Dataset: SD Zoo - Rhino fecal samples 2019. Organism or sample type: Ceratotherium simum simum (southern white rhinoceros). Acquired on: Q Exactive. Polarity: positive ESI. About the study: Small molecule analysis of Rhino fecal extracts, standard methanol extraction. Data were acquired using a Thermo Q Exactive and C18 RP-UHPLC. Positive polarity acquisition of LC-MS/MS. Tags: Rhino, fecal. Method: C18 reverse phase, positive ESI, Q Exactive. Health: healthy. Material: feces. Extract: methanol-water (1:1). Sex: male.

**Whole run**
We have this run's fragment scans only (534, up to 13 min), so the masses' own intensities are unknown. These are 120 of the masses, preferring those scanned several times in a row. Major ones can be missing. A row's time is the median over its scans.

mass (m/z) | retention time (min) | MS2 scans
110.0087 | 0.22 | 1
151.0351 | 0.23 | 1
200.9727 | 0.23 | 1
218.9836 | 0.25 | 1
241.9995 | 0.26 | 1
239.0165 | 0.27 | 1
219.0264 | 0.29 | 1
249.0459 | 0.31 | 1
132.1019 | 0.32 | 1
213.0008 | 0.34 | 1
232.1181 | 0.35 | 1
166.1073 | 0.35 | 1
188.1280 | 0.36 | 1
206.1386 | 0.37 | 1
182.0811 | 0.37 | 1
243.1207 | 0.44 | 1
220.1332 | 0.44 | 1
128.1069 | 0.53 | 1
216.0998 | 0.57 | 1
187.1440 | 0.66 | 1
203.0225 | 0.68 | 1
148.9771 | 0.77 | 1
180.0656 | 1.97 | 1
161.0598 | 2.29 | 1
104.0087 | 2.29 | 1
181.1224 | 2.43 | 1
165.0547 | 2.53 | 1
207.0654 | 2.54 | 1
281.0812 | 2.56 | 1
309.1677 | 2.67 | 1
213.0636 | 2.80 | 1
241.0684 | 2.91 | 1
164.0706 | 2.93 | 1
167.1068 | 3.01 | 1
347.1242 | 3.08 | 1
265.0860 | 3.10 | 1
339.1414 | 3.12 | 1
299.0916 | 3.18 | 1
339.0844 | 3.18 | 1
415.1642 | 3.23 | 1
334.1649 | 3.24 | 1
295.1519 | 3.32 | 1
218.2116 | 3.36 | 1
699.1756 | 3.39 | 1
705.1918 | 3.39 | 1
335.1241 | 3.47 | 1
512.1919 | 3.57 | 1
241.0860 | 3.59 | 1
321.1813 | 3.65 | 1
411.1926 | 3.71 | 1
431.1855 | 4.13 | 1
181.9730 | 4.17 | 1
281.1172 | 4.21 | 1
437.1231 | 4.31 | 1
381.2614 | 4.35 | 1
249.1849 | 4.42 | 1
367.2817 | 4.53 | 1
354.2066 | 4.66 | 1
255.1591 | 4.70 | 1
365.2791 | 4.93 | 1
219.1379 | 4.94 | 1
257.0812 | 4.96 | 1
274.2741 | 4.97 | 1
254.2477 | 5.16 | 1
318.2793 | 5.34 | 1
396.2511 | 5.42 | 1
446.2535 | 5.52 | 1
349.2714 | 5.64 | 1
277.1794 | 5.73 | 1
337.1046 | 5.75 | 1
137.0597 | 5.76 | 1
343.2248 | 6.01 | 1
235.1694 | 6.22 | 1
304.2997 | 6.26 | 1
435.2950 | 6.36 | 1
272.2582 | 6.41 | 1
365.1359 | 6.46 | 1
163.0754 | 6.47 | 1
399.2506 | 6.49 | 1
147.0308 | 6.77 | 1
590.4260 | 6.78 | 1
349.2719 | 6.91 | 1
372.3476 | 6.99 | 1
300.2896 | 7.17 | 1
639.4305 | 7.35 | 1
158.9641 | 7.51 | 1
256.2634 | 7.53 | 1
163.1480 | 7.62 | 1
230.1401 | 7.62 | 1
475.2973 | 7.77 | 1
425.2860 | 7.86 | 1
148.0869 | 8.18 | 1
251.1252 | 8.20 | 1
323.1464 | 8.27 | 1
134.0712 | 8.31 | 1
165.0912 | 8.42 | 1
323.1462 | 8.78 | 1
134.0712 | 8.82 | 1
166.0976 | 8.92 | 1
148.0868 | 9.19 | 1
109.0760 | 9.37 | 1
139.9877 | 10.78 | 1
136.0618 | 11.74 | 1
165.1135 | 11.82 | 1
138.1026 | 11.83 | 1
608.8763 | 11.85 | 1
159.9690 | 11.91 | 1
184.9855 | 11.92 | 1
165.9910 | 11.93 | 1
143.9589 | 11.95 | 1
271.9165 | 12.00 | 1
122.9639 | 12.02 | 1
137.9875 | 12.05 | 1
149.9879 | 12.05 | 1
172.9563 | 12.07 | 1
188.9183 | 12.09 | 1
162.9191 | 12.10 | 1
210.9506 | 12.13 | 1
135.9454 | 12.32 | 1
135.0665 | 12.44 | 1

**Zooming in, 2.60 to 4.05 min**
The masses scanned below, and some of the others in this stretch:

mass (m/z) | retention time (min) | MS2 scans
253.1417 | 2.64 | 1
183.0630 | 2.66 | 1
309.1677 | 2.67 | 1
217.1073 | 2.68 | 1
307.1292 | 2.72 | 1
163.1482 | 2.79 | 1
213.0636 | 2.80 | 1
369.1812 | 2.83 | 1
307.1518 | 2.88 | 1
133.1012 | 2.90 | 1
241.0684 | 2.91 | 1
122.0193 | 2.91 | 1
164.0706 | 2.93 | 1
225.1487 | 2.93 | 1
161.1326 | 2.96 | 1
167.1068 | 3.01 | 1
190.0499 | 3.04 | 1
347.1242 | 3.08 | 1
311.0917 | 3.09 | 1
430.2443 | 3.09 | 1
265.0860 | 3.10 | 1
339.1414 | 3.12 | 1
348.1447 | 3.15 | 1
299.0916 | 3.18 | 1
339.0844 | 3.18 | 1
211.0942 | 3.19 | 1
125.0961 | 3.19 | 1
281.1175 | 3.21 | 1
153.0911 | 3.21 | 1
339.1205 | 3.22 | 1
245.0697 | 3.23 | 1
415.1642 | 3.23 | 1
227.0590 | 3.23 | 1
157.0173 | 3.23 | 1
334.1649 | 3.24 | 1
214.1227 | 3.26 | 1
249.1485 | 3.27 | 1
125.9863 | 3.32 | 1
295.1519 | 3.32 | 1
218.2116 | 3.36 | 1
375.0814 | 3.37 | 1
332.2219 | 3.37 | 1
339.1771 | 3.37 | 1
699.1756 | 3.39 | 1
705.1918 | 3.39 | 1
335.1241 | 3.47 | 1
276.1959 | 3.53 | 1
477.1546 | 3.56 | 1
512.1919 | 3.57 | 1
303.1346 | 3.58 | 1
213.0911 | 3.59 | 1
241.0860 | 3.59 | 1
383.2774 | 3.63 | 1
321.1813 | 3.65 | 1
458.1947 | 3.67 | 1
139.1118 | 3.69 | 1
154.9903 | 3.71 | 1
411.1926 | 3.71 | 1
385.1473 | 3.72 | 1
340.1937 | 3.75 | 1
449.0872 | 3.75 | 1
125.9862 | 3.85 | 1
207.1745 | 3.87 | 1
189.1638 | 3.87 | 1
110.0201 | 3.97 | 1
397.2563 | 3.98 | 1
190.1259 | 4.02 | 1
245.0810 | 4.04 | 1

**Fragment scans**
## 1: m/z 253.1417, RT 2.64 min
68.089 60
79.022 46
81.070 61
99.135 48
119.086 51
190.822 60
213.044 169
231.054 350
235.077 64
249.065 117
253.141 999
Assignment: Low-mass fragments fit 81.070 C6H9+. Formula: undetermined. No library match.

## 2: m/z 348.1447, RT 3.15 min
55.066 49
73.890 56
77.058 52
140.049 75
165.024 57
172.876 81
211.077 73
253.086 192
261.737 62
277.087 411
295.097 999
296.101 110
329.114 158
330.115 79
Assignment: C18H22NO6+; most likely C18H18O6 as [M+NH4]+. No structure assigned. Estimated probability 0.83.
Fragment ions:
  m/z 295.097 C18H15O4+ (loss of 2 H2O + NH3)
  m/z 277.087 C18H13O3+
  m/z 253.086 C16H13O3+
  m/z 211.077 C14H11O2+
Structure candidates for C18H18O6 [M+NH4]+, most likely first:
  O=C(O)CCc1ccc(O)c(-c2cc(CCC(=O)O)ccc2O)c1: 11%
  none of these: 89%

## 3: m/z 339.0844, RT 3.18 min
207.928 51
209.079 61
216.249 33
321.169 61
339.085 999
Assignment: Ion formula probably C17H16NaO6+. A better scan would help confirm this.

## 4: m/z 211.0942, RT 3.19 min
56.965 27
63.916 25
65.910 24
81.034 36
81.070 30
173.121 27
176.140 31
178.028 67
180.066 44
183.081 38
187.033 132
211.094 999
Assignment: Composition C9H16NaO4+; not identified further. A better scan would help confirm this.

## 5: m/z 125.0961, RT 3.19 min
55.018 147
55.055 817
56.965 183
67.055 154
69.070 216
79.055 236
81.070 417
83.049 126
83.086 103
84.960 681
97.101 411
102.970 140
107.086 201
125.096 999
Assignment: C8H13O+; most likely C8H12O as [M+H]+. No structure assigned. Estimated probability 0.79.
Fragment ions:
  m/z 125.096 C8H13O+ (precursor)
  m/z 107.086 C8H11+ (loss of H2O)
  m/z 97.101 C7H13+ (loss of CO)
  m/z 83.086 C6H11+ (loss of C2H2O)
  m/z 83.049 C5H7O+ (loss of C3H6)
  m/z 81.070 C6H9+ (loss of C2H4O)
  m/z 79.055 C6H7+ (loss of C2H6O)
  m/z 69.070 C5H9+ (loss of C3H4O)
  m/z 67.055 C5H7+ (loss of C3H6O)
  m/z 55.055 C4H7+ (loss of C4H6O)
  m/z 55.018 C3H3O+ (loss of C5H10)

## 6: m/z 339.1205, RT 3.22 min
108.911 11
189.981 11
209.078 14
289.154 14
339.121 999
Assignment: Ion formula probably C18H20NaO5+. A better scan would help confirm this.

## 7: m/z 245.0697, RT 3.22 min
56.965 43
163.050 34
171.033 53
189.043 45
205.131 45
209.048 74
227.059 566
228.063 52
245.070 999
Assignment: Reads as metal adduct ion. Estimated probability 0.92.

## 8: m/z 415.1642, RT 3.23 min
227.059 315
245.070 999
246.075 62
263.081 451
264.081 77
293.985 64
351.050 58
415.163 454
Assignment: Candidate ion formulas, none certain: C17H27N4O6S+ 0.12. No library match.

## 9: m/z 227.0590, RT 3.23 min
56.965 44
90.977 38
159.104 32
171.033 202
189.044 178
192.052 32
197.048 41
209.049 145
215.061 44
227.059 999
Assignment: Reads as metal adduct ion. Estimated probability 0.97.

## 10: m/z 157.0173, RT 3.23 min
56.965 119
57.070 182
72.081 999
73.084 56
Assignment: Reads as inorganic or metal-containing ion. A better scan would help confirm this. Estimated probability 0.78.

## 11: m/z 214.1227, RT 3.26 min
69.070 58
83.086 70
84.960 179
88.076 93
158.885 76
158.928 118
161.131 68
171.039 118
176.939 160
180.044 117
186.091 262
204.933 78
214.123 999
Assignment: Ion formula probably C14H16NO+. A better scan would help confirm this.

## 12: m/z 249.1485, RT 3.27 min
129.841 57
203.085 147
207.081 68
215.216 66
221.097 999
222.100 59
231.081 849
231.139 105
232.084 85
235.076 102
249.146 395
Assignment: Composition C15H21O3+; not identified further. A better scan would help confirm this.

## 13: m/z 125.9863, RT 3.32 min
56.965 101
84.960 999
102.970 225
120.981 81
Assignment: Likely calcium adduct ion: CaC3H4NO2+. Estimated probability 0.65.

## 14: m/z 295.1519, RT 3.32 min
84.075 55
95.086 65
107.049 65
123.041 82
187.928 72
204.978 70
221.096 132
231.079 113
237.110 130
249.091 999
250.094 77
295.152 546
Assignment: Low-mass fragments fit 107.049 C7H7O+, 95.086 C7H11+. Formula: undetermined. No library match.

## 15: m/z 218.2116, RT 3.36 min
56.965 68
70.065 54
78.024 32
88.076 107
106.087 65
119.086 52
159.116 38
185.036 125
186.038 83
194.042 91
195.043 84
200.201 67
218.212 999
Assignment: Composition C12H28NO2+; not identified further.

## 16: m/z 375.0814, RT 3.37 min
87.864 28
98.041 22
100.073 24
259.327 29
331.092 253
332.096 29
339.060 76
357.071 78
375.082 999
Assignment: Losses from the precursor: H2O to 357.071, 2 H2O to 339.060, CO2 to 331.092. Candidate ion formulas, none certain: C18H16FN2O4S+ 0.64. Top candidate: [M+H]+ of C18H15FN2O4S. Assuming C18H16FN2O4S+: assigned ions: 357.071 C18H14FN2O3S+, 339.060 C18H12FN2O2S+, 331.092 C17H16FN2O2S+. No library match.

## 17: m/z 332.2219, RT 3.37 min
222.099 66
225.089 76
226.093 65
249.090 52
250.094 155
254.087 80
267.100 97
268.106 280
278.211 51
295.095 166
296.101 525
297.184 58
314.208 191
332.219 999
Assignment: Losses from the precursor: H2O + NH3 to 297.184. Formula: undetermined. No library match.

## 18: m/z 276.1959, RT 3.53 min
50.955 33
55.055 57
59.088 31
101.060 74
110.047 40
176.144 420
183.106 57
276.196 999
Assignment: Ion formula probably C17H26NO2+. Estimated probability 0.79.
Fragment ions:
  m/z 276.196 C17H26NO2+ (precursor)
  m/z 176.144 C12H18N+
  m/z 101.060 C5H9O2+
  m/z 55.055 C4H7+

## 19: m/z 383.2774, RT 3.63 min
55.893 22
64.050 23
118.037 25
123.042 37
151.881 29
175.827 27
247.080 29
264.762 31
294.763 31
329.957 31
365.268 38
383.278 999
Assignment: Ion formula probably C20H40NaO5+. A better scan would help confirm this.

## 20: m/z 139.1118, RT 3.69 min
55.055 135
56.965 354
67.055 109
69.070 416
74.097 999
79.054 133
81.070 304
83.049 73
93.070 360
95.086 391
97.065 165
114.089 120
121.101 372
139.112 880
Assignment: Composition C9H15O+; not identified further. Estimated probability 1.00.
Fragment ions:
  m/z 139.112 C9H15O+ (precursor)
  m/z 121.101 C9H13+ (loss of H2O)
  m/z 97.065 C6H9O+ (loss of C3H6)
  m/z 95.086 C7H11+ (loss of C2H4O)
  m/z 93.070 C7H9+ (loss of C2H6O)
  m/z 83.049 C5H7O+ (loss of C4H8)
  m/z 81.070 C6H9+ (loss of C3H6O)
  m/z 79.054 C6H7+ (loss of C3H8O)
  m/z 69.070 C5H9+ (loss of C4H6O)
  m/z 67.055 C5H7+ (loss of C4H8O)
  m/z 55.055 C4H7+ (loss of C5H8O)
Structure candidates, most likely first:
  Trans,cis-2,6-Nonadienal, CCC=CCCC=CC=O as [M+H]+: 10%
  4-Hydroxynonenal, CCCCCC(O)C=CC=O as [M+H-H2O]+: 5%
  2-prop-2-enylcyclohexan-1-one, C=CCC1CCCCC1=O as [M+H]+: 3%
  none of these: 82%

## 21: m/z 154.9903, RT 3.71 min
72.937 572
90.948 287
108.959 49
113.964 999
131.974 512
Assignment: Reads as inorganic or metal-containing ion. Estimated probability 0.80.

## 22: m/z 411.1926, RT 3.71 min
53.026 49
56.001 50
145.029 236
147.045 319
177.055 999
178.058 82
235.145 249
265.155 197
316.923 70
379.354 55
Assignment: Likely COc1cc(C=CC(=O)NCCCCNC(=O)C=Cc2ccc(O)cc2)ccc1O (C23H26N2O5, [M+H]+). Estimated probability 0.71. Class: Cinnamic acids and derivatives.
Fragment ions:
  m/z 265.155 C14H21N2O3+
  m/z 235.145 C13H19N2O2+ (piece *NCCCCNC(=O)C=Cc1ccc(O)cc1)
  m/z 177.055 C10H9O3+ feruloyl acylium
  m/z 147.045 C9H7O2+ coumaroyl acylium
  m/z 145.029 C9H5O2+
Structure candidates for C23H26N2O5 [M+H]+, most likely first:
  COc1cc(C=CC(=O)NCCCCNC(=O)C=Cc2ccc(O)cc2)ccc1O: 71%
  Coumaroyl feruloylputrescine, COc1cc(C=CC(=O)N(CCCCN)C(=O)C=Cc2ccc(O)cc2)ccc1O: 4%
  none of these: 25%

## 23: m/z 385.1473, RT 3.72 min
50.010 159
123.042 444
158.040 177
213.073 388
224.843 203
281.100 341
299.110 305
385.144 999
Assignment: Likely CC(O)CC(=O)OC(C)CC(=O)OC(C)CC(=O)OC(C)CC(=O)O (C16H26O9, [M+Na]+). Estimated probability 0.74. Class: Carboxylic acids and derivatives. A better scan would help confirm this.
Fragment ions:
  m/z 385.144 C16H26NaO9+ (precursor)
  m/z 299.110 C12H20NaO7+ (loss of C4H6O2)
  m/z 281.100 C12H18NaO6+
  m/z 213.073 C8H14NaO5+
  m/z 123.042 C5H8NaO2+
Structure candidates for C16H26O9 [M+Na]+, most likely first:
  CC(O)CC(=O)OC(C)CC(=O)OC(C)CC(=O)OC(C)CC(=O)O: 74%
  none of these: 26%

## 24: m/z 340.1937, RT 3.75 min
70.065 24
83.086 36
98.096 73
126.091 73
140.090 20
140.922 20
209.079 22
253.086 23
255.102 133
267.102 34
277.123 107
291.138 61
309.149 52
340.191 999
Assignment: Low-mass fragments fit 126.091 C7H12NO+, 98.096 C6H12N+, 83.086 C6H11+, 70.065 C4H8N+. Commonly read as 70.065 (proline immonium), though other structures fit. Formula: undetermined. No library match.

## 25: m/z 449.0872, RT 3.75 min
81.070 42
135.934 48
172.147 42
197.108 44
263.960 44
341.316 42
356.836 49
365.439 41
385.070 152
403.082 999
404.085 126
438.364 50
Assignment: Ion formula probably C24H17O9+. A better scan would help confirm this. Estimated probability 0.73.
Fragment ions:
  m/z 403.082 C23H15O7+ (loss of CH2O2)
  m/z 385.070 C23H13O6+ (loss of CH2O2 + H2O)

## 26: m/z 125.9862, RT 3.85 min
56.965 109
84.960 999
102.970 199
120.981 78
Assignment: Likely calcium adduct ion: CaC3H4NO2+. Estimated probability 0.65.

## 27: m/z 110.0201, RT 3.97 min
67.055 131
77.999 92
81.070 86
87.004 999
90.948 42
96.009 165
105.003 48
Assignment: Formula: undetermined. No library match.

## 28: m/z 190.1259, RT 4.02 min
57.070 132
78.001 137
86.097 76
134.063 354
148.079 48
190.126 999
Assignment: C9H20NOS+; most likely C9H19NOS as [M+H]+. No structure assigned. Estimated probability 0.87.
Fragment ions:
  m/z 190.126 C9H20NOS+ (precursor)
  m/z 148.079 C6H14NOS+ (loss of C3H6)
  m/z 134.063 C5H12NOS+ (loss of C4H8)
  m/z 86.097 C5H12N+
  m/z 78.001 CH4NOS+
  m/z 57.070 C4H9+

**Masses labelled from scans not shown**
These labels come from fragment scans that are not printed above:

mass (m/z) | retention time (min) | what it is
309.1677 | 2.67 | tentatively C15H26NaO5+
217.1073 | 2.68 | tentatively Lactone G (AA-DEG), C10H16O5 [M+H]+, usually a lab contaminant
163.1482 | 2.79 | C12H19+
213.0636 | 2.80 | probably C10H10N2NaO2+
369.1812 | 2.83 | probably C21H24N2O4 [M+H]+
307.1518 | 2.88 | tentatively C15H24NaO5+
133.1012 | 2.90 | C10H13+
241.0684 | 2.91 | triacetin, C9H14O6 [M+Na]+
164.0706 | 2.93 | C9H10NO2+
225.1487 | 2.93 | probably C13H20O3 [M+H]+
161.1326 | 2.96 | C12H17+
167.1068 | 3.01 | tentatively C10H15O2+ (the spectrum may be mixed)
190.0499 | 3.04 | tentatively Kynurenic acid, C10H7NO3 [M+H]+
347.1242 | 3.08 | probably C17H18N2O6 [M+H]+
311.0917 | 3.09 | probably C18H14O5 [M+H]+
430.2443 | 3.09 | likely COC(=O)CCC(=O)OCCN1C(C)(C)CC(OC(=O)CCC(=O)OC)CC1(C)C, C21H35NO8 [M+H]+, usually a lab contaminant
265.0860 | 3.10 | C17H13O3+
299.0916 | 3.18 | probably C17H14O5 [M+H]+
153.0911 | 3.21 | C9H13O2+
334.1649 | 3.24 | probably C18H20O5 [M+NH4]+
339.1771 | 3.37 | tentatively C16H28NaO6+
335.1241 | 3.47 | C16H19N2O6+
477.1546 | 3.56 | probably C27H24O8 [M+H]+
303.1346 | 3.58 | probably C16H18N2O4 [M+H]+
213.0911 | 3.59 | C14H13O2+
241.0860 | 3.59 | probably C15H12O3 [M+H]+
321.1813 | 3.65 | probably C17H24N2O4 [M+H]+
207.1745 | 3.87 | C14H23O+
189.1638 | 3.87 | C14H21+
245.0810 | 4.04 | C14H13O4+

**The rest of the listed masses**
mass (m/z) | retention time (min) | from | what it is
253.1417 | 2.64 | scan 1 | unknown
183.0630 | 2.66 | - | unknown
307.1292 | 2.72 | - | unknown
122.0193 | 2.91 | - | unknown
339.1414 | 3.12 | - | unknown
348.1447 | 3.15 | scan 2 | probably C18H18O6 [M+NH4]+
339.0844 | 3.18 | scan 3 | tentatively C17H16NaO6+
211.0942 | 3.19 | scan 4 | probably C9H16NaO4+
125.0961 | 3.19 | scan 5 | probably C8H12O [M+H]+
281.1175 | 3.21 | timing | probably [M+H-2H2O]+ of the molecule that gives 334.1649 (C18H20O5)
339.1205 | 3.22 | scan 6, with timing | probably [M+Na]+ of the molecule that gives 334.1649 (C18H20O5)
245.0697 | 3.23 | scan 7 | probably a metal adduct ion
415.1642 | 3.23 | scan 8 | unknown
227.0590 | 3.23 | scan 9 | probably a metal adduct ion
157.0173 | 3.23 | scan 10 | probably an inorganic or metal-containing ion
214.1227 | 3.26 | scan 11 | tentatively C14H16NO+
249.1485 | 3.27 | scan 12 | probably C15H21O3+
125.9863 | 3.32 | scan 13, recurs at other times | probably a calcium adduct ion (perhaps background, or a peak's tail)
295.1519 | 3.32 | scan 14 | unknown
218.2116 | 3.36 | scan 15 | probably C12H28NO2+
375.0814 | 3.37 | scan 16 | unknown
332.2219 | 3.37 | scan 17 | unknown
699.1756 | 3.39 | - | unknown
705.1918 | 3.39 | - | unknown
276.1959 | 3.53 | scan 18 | tentatively C17H26NO2+
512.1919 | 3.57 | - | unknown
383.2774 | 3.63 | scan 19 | tentatively C20H40NaO5+
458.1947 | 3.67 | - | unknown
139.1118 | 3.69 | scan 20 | C9H15O+
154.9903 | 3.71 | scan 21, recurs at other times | probably an inorganic or metal-containing ion (perhaps background, or a peak's tail)
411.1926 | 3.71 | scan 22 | likely COc1cc(C=CC(=O)NCCCCNC(=O)C=Cc2ccc(O)cc2)ccc1O, C23H26N2O5 [M+H]+
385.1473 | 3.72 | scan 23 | likely CC(O)CC(=O)OC(C)CC(=O)OC(C)CC(=O)OC(C)CC(=O)O, C16H26O9 [M+Na]+
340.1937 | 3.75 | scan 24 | unknown
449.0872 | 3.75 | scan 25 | tentatively C24H17O9+
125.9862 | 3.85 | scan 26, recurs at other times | probably a calcium adduct ion (perhaps background, or a peak's tail)
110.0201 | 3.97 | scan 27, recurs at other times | unknown (perhaps background, or a peak's tail)
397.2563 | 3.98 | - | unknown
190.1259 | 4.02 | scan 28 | probably C9H19NOS [M+H]+

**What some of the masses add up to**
- At 3.24 min, 3 masses probably come from one molecule, C18H20O5: 334.1649 [M+NH4]+, 339.1205 [M+Na]+ and 281.1175 [M+H-2H2O]+.